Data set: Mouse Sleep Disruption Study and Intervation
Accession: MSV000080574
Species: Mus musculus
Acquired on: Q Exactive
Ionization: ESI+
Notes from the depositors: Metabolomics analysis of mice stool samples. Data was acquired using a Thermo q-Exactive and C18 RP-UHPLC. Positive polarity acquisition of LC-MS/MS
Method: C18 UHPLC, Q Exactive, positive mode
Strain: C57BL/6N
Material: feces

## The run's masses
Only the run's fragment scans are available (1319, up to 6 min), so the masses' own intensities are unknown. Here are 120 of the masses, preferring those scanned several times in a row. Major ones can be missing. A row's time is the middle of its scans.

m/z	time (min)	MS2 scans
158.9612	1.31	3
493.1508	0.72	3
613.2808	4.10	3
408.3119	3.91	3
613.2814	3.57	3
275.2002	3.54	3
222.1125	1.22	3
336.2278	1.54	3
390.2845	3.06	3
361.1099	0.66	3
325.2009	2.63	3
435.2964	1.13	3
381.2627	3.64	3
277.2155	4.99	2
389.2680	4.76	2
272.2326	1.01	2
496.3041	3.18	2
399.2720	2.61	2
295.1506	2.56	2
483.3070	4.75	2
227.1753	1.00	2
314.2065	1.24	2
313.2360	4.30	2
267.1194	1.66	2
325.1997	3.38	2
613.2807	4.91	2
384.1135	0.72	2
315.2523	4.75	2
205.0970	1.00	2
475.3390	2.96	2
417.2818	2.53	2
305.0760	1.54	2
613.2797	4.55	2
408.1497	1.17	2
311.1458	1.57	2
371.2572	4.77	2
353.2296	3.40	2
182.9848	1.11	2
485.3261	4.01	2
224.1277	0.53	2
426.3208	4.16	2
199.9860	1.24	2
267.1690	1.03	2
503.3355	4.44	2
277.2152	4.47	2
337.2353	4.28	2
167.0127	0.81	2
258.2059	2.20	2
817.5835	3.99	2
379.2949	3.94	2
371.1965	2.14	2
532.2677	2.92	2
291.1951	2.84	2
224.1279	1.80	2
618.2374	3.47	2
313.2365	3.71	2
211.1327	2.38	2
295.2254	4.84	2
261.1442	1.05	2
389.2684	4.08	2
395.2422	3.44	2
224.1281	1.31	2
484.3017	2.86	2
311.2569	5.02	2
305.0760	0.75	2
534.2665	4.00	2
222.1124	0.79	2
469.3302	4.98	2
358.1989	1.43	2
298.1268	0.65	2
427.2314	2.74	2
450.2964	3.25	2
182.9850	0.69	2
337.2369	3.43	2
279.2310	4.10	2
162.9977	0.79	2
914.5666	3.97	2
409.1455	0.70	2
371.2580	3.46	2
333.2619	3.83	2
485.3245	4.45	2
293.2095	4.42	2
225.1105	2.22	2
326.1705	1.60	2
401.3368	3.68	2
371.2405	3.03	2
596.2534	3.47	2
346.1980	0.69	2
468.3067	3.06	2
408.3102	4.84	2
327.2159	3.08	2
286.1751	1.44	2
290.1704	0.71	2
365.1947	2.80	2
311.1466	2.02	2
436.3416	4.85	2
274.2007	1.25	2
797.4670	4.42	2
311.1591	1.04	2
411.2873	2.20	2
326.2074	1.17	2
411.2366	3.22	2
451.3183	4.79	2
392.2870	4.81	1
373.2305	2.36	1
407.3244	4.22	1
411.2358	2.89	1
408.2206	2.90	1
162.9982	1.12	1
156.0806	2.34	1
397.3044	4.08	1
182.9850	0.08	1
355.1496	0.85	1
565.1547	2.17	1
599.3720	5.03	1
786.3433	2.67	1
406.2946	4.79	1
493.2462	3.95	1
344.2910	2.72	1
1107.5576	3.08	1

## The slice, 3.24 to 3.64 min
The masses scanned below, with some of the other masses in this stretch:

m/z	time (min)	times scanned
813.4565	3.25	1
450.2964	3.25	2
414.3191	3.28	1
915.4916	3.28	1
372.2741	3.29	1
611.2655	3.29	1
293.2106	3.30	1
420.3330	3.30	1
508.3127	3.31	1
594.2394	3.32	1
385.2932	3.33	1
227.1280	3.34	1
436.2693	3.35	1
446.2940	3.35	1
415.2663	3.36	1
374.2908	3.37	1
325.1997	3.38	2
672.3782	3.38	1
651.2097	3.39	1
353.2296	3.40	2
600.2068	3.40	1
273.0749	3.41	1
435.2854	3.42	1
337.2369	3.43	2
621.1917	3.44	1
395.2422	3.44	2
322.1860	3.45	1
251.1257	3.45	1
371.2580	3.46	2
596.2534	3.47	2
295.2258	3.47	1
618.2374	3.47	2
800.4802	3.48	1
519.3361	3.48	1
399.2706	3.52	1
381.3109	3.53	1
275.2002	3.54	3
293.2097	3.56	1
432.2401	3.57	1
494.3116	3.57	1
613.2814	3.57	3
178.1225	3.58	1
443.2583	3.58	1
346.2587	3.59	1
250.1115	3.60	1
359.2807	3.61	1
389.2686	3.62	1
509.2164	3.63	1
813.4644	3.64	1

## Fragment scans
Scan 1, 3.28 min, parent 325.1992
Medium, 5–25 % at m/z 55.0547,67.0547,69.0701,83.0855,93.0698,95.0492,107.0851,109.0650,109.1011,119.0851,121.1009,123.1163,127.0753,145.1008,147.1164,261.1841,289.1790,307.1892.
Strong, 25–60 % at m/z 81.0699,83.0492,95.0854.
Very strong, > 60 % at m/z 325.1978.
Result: Formula candidates: C18H29O5+, score 0.85. If C18H29O5+: fragments: 307.1892 C18H27O4+, 289.1790 C18H25O3+, 261.1841 C17H25O2+, 147.1164 C11H15+, 145.1008 C11H13+, 127.0753 C7H11O2+, 123.1163 C9H15+, 119.0851 C9H11+, 109.1011 C8H13+, 109.0650 C7H9O+, 107.0851 C8H11+, 95.0854 C7H11+, 95.0492 C6H7O+, 93.0698 C7H9+, 83.0855 C6H11+, 83.0492 C5H7O+, 81.0699 C6H9+, 69.0701 C5H9+, 67.0547 C5H7+, 55.0547 C4H7+. Losses from the precursor: H2O to 307.1892, 2 H2O to 289.1790, CH2O2 + H2O to 261.1841.

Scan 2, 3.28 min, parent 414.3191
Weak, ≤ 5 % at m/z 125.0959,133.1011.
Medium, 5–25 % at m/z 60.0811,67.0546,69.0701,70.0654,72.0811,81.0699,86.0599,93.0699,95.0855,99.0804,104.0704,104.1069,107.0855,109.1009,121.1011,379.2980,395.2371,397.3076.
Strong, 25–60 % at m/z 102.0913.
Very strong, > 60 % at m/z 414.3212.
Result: Ion formula probably C23H44NO5+.
Fragment ions: 60.0811: C3H10N+; 67.0546: C5H7+; 69.0701: C5H9+; 70.0654: C4H8N+; 72.0811: C4H10N+; 81.0699: C6H9+; 86.0599: C4H8NO+; 93.0699: C7H9+; 95.0855: C7H11+; 99.0804: C6H11O+; 102.0913: C5H12NO+; 104.0704: C4H10NO2+; 104.1069: C5H14NO+; 107.0855: C8H11+; 109.1009: C8H13+; 125.0959: C8H13O+; 133.1011: C10H13+; 414.3212: precursor

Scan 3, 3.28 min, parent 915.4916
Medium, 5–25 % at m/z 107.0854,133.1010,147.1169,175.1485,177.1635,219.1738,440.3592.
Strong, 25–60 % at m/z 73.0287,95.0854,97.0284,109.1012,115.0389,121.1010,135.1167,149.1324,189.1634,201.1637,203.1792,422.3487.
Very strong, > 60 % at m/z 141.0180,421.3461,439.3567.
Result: Composition C46H75O18+; not identified further.
Fragment ions: 73.0287: C3H5O2+; 95.0854: C7H11+; 97.0284: C5H5O2+; 107.0854: C8H11+; 109.1012: C8H13+; 115.0389: C5H7O3+; 133.1010: C10H13+; 135.1167: C10H15+; 141.0180: C6H5O4+; 147.1169: C11H15+; 149.1324: C11H17+; 175.1485: C13H19+; 177.1635: C13H21+; 189.1634: C14H21+; 201.1637: C15H21+; 203.1792: C15H23+; 219.1738: C15H23O+; 421.3461: C30H45O+; 439.3567: C30H47O2+

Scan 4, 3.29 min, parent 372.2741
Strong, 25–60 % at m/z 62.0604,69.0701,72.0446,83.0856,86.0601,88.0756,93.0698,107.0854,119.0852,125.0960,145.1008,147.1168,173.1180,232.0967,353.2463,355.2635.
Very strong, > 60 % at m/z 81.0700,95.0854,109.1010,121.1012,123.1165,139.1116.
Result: Ion C20H38NO5+, likely [M+H]+ of C20H37NO5; structure open.
Fragment ions: 62.0604: C2H8NO+; 69.0701: C5H9+; 72.0446: C3H6NO+; 81.0700: C6H9+; 83.0856: C6H11+; 86.0601: C4H8NO+; 88.0756: C4H10NO+; 93.0698: C7H9+; 95.0854: C7H11+; 107.0854: C8H11+; 109.1010: C8H13+; 119.0852: C9H11+; 123.1165: C9H15+; 125.0960: C8H13O+; 139.1116: C9H15O+; 145.1008: C11H13+; 147.1168: C11H15+; 173.1180: C9H17O3+

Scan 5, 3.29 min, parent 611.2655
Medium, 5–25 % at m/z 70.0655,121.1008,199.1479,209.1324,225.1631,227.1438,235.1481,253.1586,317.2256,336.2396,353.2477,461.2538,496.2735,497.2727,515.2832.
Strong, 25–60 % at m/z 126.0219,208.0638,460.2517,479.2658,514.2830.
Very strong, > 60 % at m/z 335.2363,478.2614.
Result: Ion C26H47N2O10S2+, likely [M+NH4]+ of C26H43NO10S2; structure open. Likely class: Steroids and steroid derivatives.
Fragment ions: 70.0655: C4H8N+; 126.0219: C2H8NO3S+; 199.1479: C15H19+; 208.0638: C7H14NO4S+; 225.1631: C17H21+; 227.1438: C16H19O+; 478.2614: C22H40NO10+; 496.2735: C23H46NO6S2+; 514.2830: C26H44NO7S+

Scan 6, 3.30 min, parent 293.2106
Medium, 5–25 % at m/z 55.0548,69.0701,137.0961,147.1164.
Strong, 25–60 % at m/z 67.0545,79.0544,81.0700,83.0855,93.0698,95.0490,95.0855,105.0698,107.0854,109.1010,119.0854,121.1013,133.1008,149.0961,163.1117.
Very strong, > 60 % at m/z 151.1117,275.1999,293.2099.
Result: Composition C18H29O3+; not identified further.
Fragment ions: 55.0548: C4H7+; 67.0545: C5H7+; 69.0701: C5H9+; 79.0544: C6H7+; 81.0700: C6H9+; 83.0855: C6H11+; 93.0698: C7H9+; 95.0490: C6H7O+; 95.0855: C7H11+; 105.0698: C8H9+; 107.0854: C8H11+; 109.1010: C8H13+; 119.0854: C9H11+; 133.1008: C10H13+; 137.0961: C9H13O+; 147.1164: C11H15+; 149.0961: C10H13O+; 151.1117: C10H15O+; 163.1117: C11H15O+; 275.1999: C18H27O2+; 293.2099: precursor

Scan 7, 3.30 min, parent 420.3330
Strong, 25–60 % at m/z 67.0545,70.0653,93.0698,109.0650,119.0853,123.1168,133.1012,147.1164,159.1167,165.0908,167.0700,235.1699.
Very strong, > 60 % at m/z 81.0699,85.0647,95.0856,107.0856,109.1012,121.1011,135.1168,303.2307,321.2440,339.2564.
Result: Formula candidates: C22H46NO6+, score 0.16. Low-mass fragments fit 159.1167 C12H15+, 147.1164 C11H15+, 135.1168 C10H15+, 133.1012 C10H13+, 123.1168 C9H15+, 119.0853 C9H11+, 109.1012 C8H13+, 109.0650 C7H9O+, 107.0856 C8H11+, 95.0856 C7H11+, 93.0698 C7H9+, 81.0699 C6H9+, 70.0653 C4H8N+, 67.0545 C5H7+. Commonly read as 70.0653 (proline immonium), though other structures fit.

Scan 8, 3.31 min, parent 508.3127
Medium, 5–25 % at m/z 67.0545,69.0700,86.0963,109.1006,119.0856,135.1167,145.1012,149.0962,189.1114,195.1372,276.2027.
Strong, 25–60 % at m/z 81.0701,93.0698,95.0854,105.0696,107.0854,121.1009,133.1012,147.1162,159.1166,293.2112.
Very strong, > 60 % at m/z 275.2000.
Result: Ion C24H46NO10+, likely [M+NH4]+ of C24H42O10; structure open.
Fragment ions: 67.0545: C5H7+; 69.0700: C5H9+; 81.0701: C6H9+; 93.0698: C7H9+; 95.0854: C7H11+; 105.0696: C8H9+; 107.0854: C8H11+; 109.1006: C8H13+; 119.0856: C9H11+; 133.1012: C10H13+; 135.1167: C10H15+; 145.1012: C11H13+; 147.1162: C11H15+; 149.0962: C10H13O+; 159.1166: C12H15+; 189.1114: C9H17O4+; 195.1372: C12H19O2+; 275.2000: C18H27O2+

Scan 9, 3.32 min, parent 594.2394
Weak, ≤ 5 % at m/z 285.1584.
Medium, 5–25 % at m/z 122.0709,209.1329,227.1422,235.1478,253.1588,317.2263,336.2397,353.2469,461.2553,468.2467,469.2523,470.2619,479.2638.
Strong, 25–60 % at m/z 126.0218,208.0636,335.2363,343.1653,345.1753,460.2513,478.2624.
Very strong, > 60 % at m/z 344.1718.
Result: Comes out with scan 5, and the two masses fit one molecule, C26H43NO10S2, as [M+NH4]+ there and [M+H]+ here. The ion is then C26H44NO10S2+.
Fragment ions: 126.0218: C2H8NO3S+; 208.0636: C7H14NO4S+; 209.1329: C16H17+; 227.1422: C16H19O+; 235.1478: C18H19+; 253.1588: C18H21O+; 317.2263: C24H29+; 335.2363: C24H31O+; 345.1753: C13H29O10+; 353.2469: C24H33O2+; 460.2513: C22H38NO9+

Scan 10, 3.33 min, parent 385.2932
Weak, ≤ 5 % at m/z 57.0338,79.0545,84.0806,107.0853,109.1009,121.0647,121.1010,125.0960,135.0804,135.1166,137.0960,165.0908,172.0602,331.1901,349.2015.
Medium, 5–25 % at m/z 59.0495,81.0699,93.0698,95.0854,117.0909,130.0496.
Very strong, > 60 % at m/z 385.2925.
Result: Ion formula probably C22H41O5+. A better scan would help confirm this.
Fragment ions: 57.0338: C3H5O+; 59.0495: C3H7O+; 79.0545: C6H7+; 81.0699: C6H9+; 93.0698: C7H9+; 95.0854: C7H11+; 107.0853: C8H11+; 109.1009: C8H13+; 117.0909: C6H13O2+; 121.0647: C8H9O+; 125.0960: C8H13O+; 135.0804: C9H11O+; 135.1166: C10H15+; 137.0960: C9H13O+; 165.0908: C10H13O2+; 385.2925: precursor

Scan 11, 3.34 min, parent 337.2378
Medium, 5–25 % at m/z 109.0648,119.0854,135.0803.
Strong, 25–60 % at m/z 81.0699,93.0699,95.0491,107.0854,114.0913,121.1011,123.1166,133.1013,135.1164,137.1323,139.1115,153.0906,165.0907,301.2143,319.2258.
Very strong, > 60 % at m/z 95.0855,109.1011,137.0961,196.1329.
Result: Composition C20H33O4+; not identified further.
Fragment ions: 81.0699: C6H9+; 93.0699: C7H9+; 95.0491: C6H7O+; 95.0855: C7H11+; 107.0854: C8H11+; 109.0648: C7H9O+; 109.1011: C8H13+; 119.0854: C9H11+; 123.1166: C9H15+; 133.1013: C10H13+; 135.0803: C9H11O+; 135.1164: C10H15+; 137.0961: C9H13O+; 137.1323: C10H17+; 139.1115: C9H15O+; 153.0906: C9H13O2+; 165.0907: C10H13O2+; 301.2143: C20H29O2+; 319.2258: C20H31O3+

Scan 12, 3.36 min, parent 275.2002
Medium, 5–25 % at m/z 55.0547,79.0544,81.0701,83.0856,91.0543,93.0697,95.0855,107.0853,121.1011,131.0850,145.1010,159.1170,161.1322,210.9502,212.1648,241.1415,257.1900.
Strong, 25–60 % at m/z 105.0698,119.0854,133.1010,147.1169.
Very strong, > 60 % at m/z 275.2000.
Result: Level 4: C18H27O2+.
Fragment ions: 55.0547: C4H7+; 79.0544: C6H7+; 81.0701: C6H9+; 83.0856: C6H11+; 91.0543: C7H7+; 93.0697: C7H9+; 95.0855: C7H11+; 105.0698: C8H9+; 107.0853: C8H11+; 119.0854: C9H11+; 131.0850: C10H11+; 133.1010: C10H13+; 145.1010: C11H13+; 147.1169: C11H15+; 159.1170: C12H15+; 161.1322: C12H17+; 257.1900: C18H25O+; 275.2000: precursor

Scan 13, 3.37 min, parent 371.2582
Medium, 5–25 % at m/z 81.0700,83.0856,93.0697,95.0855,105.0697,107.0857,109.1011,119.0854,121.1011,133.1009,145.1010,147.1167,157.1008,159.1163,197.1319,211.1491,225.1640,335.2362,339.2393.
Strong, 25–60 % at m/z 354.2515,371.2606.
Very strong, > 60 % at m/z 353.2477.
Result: Level 3: related to the [M+H-2H2O]+ ion of Muricholic acid, CC(CCC(=O)O)C1CCC2C3C(O)C(O)C4CC(O)CCC4(C)C3CCC12C, with -H2 (-2.0157 Da). Ion formula C24H35O3+. The formula is firmer than the structure.
Fragment ions: 81.0700: C6H9+; 83.0856: C6H11+; 93.0697: C7H9+; 95.0855: C7H11+; 105.0697: C8H9+; 107.0857: C8H11+; 109.1011: C8H13+; 119.0854: C9H11+; 133.1009: C10H13+; 145.1010: C11H13+; 147.1167: C11H15+; 157.1008: C12H13+; 159.1163: C12H15+; 197.1319: C15H17+; 211.1491: C16H19+; 225.1640: C17H21+; 335.2362: C24H31O+; 353.2477: C24H33O2+; 371.2606: precursor

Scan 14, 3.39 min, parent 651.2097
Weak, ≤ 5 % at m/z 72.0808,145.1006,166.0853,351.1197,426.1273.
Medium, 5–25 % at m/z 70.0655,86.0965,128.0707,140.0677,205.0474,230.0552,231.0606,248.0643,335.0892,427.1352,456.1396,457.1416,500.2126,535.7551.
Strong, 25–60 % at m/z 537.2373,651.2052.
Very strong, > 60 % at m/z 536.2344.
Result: Low-mass fragments fit 86.0965 C5H12N+, 70.0655 C4H8N+.

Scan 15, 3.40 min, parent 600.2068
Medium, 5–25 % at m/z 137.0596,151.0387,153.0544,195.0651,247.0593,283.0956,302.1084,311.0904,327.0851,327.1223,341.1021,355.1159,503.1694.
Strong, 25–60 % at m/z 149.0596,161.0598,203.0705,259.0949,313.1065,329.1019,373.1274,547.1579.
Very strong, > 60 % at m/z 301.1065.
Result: Ion C30H34NO12+, likely [M+NH4]+ of C30H30O12; structure open.
Fragment ions: 137.0596: C8H9O2+; 149.0596: C9H9O2+; 151.0387: C8H7O3+; 153.0544: C8H9O3+; 161.0598: C10H9O2+; 195.0651: C10H11O4+; 203.0705: C12H11O3+; 247.0593: C13H11O5+; 259.0949: C15H15O4+; 283.0956: C17H15O4+; 301.1065: C17H17O5+; 311.0904: C18H15O5+; 313.1065: C18H17O5+; 327.0851: C18H15O6+; 327.1223: C19H19O5+; 329.1019: C18H17O6+; 341.1021: C19H17O6+; 355.1159: C20H19O6+; 373.1274: C20H21O7+; 503.1694: C29H27O8+; 547.1579: C30H27O10+

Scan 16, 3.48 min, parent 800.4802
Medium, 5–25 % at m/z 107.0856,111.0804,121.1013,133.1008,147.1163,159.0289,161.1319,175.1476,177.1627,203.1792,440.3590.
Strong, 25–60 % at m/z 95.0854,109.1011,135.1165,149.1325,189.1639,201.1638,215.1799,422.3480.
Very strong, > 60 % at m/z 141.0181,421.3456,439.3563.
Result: Composition C41H70NO14+; not identified further.
Fragment ions: 95.0854: C7H11+; 107.0856: C8H11+; 109.1011: C8H13+; 111.0804: C7H11O+; 133.1008: C10H13+; 135.1165: C10H15+; 141.0181: C6H5O4+; 147.1163: C11H15+; 149.1325: C11H17+; 159.0289: C6H7O5+; 161.1319: C12H17+; 175.1476: C13H19+; 177.1627: C13H21+; 189.1639: C14H21+; 201.1638: C15H21+; 203.1792: C15H23+; 215.1799: C16H23+; 421.3456: C30H45O+; 439.3563: C30H47O2+

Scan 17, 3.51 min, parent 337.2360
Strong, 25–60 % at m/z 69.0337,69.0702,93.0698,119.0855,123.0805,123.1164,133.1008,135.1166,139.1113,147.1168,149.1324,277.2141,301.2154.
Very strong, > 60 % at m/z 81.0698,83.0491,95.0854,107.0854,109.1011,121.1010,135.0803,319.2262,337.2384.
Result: Composition C20H33O4+; not identified further.
Fragment ions: 69.0337: C4H5O+; 69.0702: C5H9+; 81.0698: C6H9+; 83.0491: C5H7O+; 93.0698: C7H9+; 95.0854: C7H11+; 107.0854: C8H11+; 109.1011: C8H13+; 119.0855: C9H11+; 123.0805: C8H11O+; 123.1164: C9H15+; 133.1008: C10H13+; 135.0803: C9H11O+; 135.1166: C10H15+; 139.1113: C9H15O+; 147.1168: C11H15+; 149.1324: C11H17+; 301.2154: C20H29O2+; 319.2262: C20H31O3+; 337.2384: precursor

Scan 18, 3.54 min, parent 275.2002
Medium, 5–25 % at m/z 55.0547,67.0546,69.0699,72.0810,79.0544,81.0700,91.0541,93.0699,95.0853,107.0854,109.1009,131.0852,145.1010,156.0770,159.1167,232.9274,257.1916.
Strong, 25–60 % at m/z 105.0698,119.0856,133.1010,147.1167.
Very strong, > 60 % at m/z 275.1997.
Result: Composition C18H27O2+; not identified further. Likely class: Fatty Acyls.
Fragment ions: 55.0547: C4H7+; 67.0546: C5H7+; 69.0699: C5H9+; 79.0544: C6H7+; 81.0700: C6H9+; 91.0541: C7H7+; 93.0699: C7H9+; 95.0853: C7H11+; 105.0698: C8H9+; 107.0854: C8H11+; 109.1009: C8H13+; 119.0856: C9H11+; 131.0852: C10H11+; 133.1010: C10H13+; 145.1010: C11H13+; 147.1167: C11H15+; 159.1167: C12H15+; 275.1997: precursor

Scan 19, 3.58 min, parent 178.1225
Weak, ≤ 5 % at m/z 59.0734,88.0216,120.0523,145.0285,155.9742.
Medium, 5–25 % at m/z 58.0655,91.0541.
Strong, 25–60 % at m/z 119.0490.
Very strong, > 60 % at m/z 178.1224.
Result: Composition C11H16NO+; not identified further. Likely class: Benzene and substituted derivatives.
Fragment ions: 58.0655: C3H8N+; 91.0541: C7H7+; 119.0490: C8H7O+; 178.1224: precursor
Possible structures for C11H16NO [M]+ (probability): (3-formylphenyl)methyl-trimethylazanium, C[N+](C)(C)Cc1cccc(C=O)c1, p=0.34; (2-formylphenyl)methyl-trimethylazanium, C[N+](C)(C)Cc1ccccc1C=O, p=0.27; trimethyl(phenacyl)azanium, C[N+](C)(C)CC(=O)c1ccccc1, p=0.16; (4-formylphenyl)methyl-trimethylazanium, C[N+](C)(C)Cc1ccc(C=O)cc1, p=0.04; something else, p=0.19

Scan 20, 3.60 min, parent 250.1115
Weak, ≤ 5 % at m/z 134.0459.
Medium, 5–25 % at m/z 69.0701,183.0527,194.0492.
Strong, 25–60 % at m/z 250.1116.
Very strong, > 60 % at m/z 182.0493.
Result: Composition C11H16N5S+; not identified further.
Fragment ions: 69.0701: C5H9+; 182.0493: C6H8N5S+; 194.0492: C7H8N5S+; 250.1116: precursor

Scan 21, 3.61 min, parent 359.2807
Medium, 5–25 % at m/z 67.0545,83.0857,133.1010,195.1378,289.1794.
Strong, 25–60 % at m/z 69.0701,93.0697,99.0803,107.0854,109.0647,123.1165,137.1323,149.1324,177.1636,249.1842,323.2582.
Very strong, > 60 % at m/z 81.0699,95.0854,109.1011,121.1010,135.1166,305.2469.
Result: Ion C20H39O5+, likely [M+H]+ of C20H38O5; structure open.
Fragment ions: 67.0545: C5H7+; 69.0701: C5H9+; 81.0699: C6H9+; 83.0857: C6H11+; 93.0697: C7H9+; 95.0854: C7H11+; 99.0803: C6H11O+; 107.0854: C8H11+; 109.0647: C7H9O+; 109.1011: C8H13+; 123.1165: C9H15+; 133.1010: C10H13+; 135.1166: C10H15+; 137.1323: C10H17+; 149.1324: C11H17+; 177.1636: C13H21+; 195.1378: C12H19O2+; 305.2469: C20H33O2+; 323.2582: C20H35O3+

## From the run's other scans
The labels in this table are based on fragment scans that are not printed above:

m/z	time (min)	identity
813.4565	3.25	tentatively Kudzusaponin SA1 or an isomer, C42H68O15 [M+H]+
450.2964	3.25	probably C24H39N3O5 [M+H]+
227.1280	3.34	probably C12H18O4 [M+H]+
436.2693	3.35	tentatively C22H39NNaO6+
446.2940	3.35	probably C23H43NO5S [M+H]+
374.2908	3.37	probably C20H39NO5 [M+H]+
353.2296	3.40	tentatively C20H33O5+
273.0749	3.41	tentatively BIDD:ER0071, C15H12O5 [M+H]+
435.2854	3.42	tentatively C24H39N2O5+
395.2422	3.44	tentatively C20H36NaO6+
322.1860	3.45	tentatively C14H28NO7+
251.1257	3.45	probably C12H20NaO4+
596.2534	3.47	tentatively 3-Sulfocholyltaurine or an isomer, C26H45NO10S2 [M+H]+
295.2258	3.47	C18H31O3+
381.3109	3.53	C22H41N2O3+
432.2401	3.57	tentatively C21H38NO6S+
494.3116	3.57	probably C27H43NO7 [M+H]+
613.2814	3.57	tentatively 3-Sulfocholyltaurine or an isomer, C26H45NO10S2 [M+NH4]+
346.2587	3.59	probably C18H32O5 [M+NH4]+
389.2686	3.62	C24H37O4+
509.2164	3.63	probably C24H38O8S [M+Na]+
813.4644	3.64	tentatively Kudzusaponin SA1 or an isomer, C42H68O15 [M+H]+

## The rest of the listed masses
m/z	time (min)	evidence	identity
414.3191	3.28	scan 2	tentatively C23H44NO5+
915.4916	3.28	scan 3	C46H75O18+
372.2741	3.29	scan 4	probably C20H37NO5 [M+H]+
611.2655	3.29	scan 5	probably C26H43NO10S2 [M+NH4]+
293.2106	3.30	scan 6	C18H29O3+
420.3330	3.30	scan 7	unknown
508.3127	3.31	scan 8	probably C24H42O10 [M+NH4]+
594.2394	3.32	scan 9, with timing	probably [M+H]+ of the molecule that gives 611.2655 (C26H43NO10S2)
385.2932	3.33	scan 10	tentatively C22H41O5+
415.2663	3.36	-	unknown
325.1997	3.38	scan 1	unknown
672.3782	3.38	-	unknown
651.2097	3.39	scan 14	unknown
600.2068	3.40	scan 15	probably C30H30O12 [M+NH4]+
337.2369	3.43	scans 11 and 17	C20H33O4+
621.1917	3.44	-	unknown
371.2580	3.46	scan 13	C24H35O3+
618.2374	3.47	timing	probably [M+Na]+ of the molecule that gives 596.2534 (tentatively 3-Sulfocholyltaurine or an isomer)
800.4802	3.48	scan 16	C41H70NO14+
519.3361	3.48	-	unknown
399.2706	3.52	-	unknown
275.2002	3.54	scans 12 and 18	C18H27O2+
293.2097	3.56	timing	probably [M+H-2H2O]+ of the molecule that gives 346.2587 (C18H32O5)
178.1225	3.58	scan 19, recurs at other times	C11H16NO+ (perhaps background, or a peak's tail)
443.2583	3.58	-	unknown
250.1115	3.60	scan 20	C11H16N5S+
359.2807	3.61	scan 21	probably C20H38O5 [M+H]+

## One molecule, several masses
- At 3.29 min, 2 masses probably come from one molecule, C26H43NO10S2: 611.2655 [M+NH4]+ and 594.2394 [M+H]+.
- At 3.47 min, 2 masses probably come from one molecule, tentatively 3-Sulfocholyltaurine or an isomer (C26H45NO10S2): 596.2534 [M+H]+ and 618.2374 [M+Na]+.
- At 3.59 min, 2 masses probably come from one molecule, C18H32O5: 346.2587 [M+NH4]+ and 293.2097 [M+H-2H2O]+.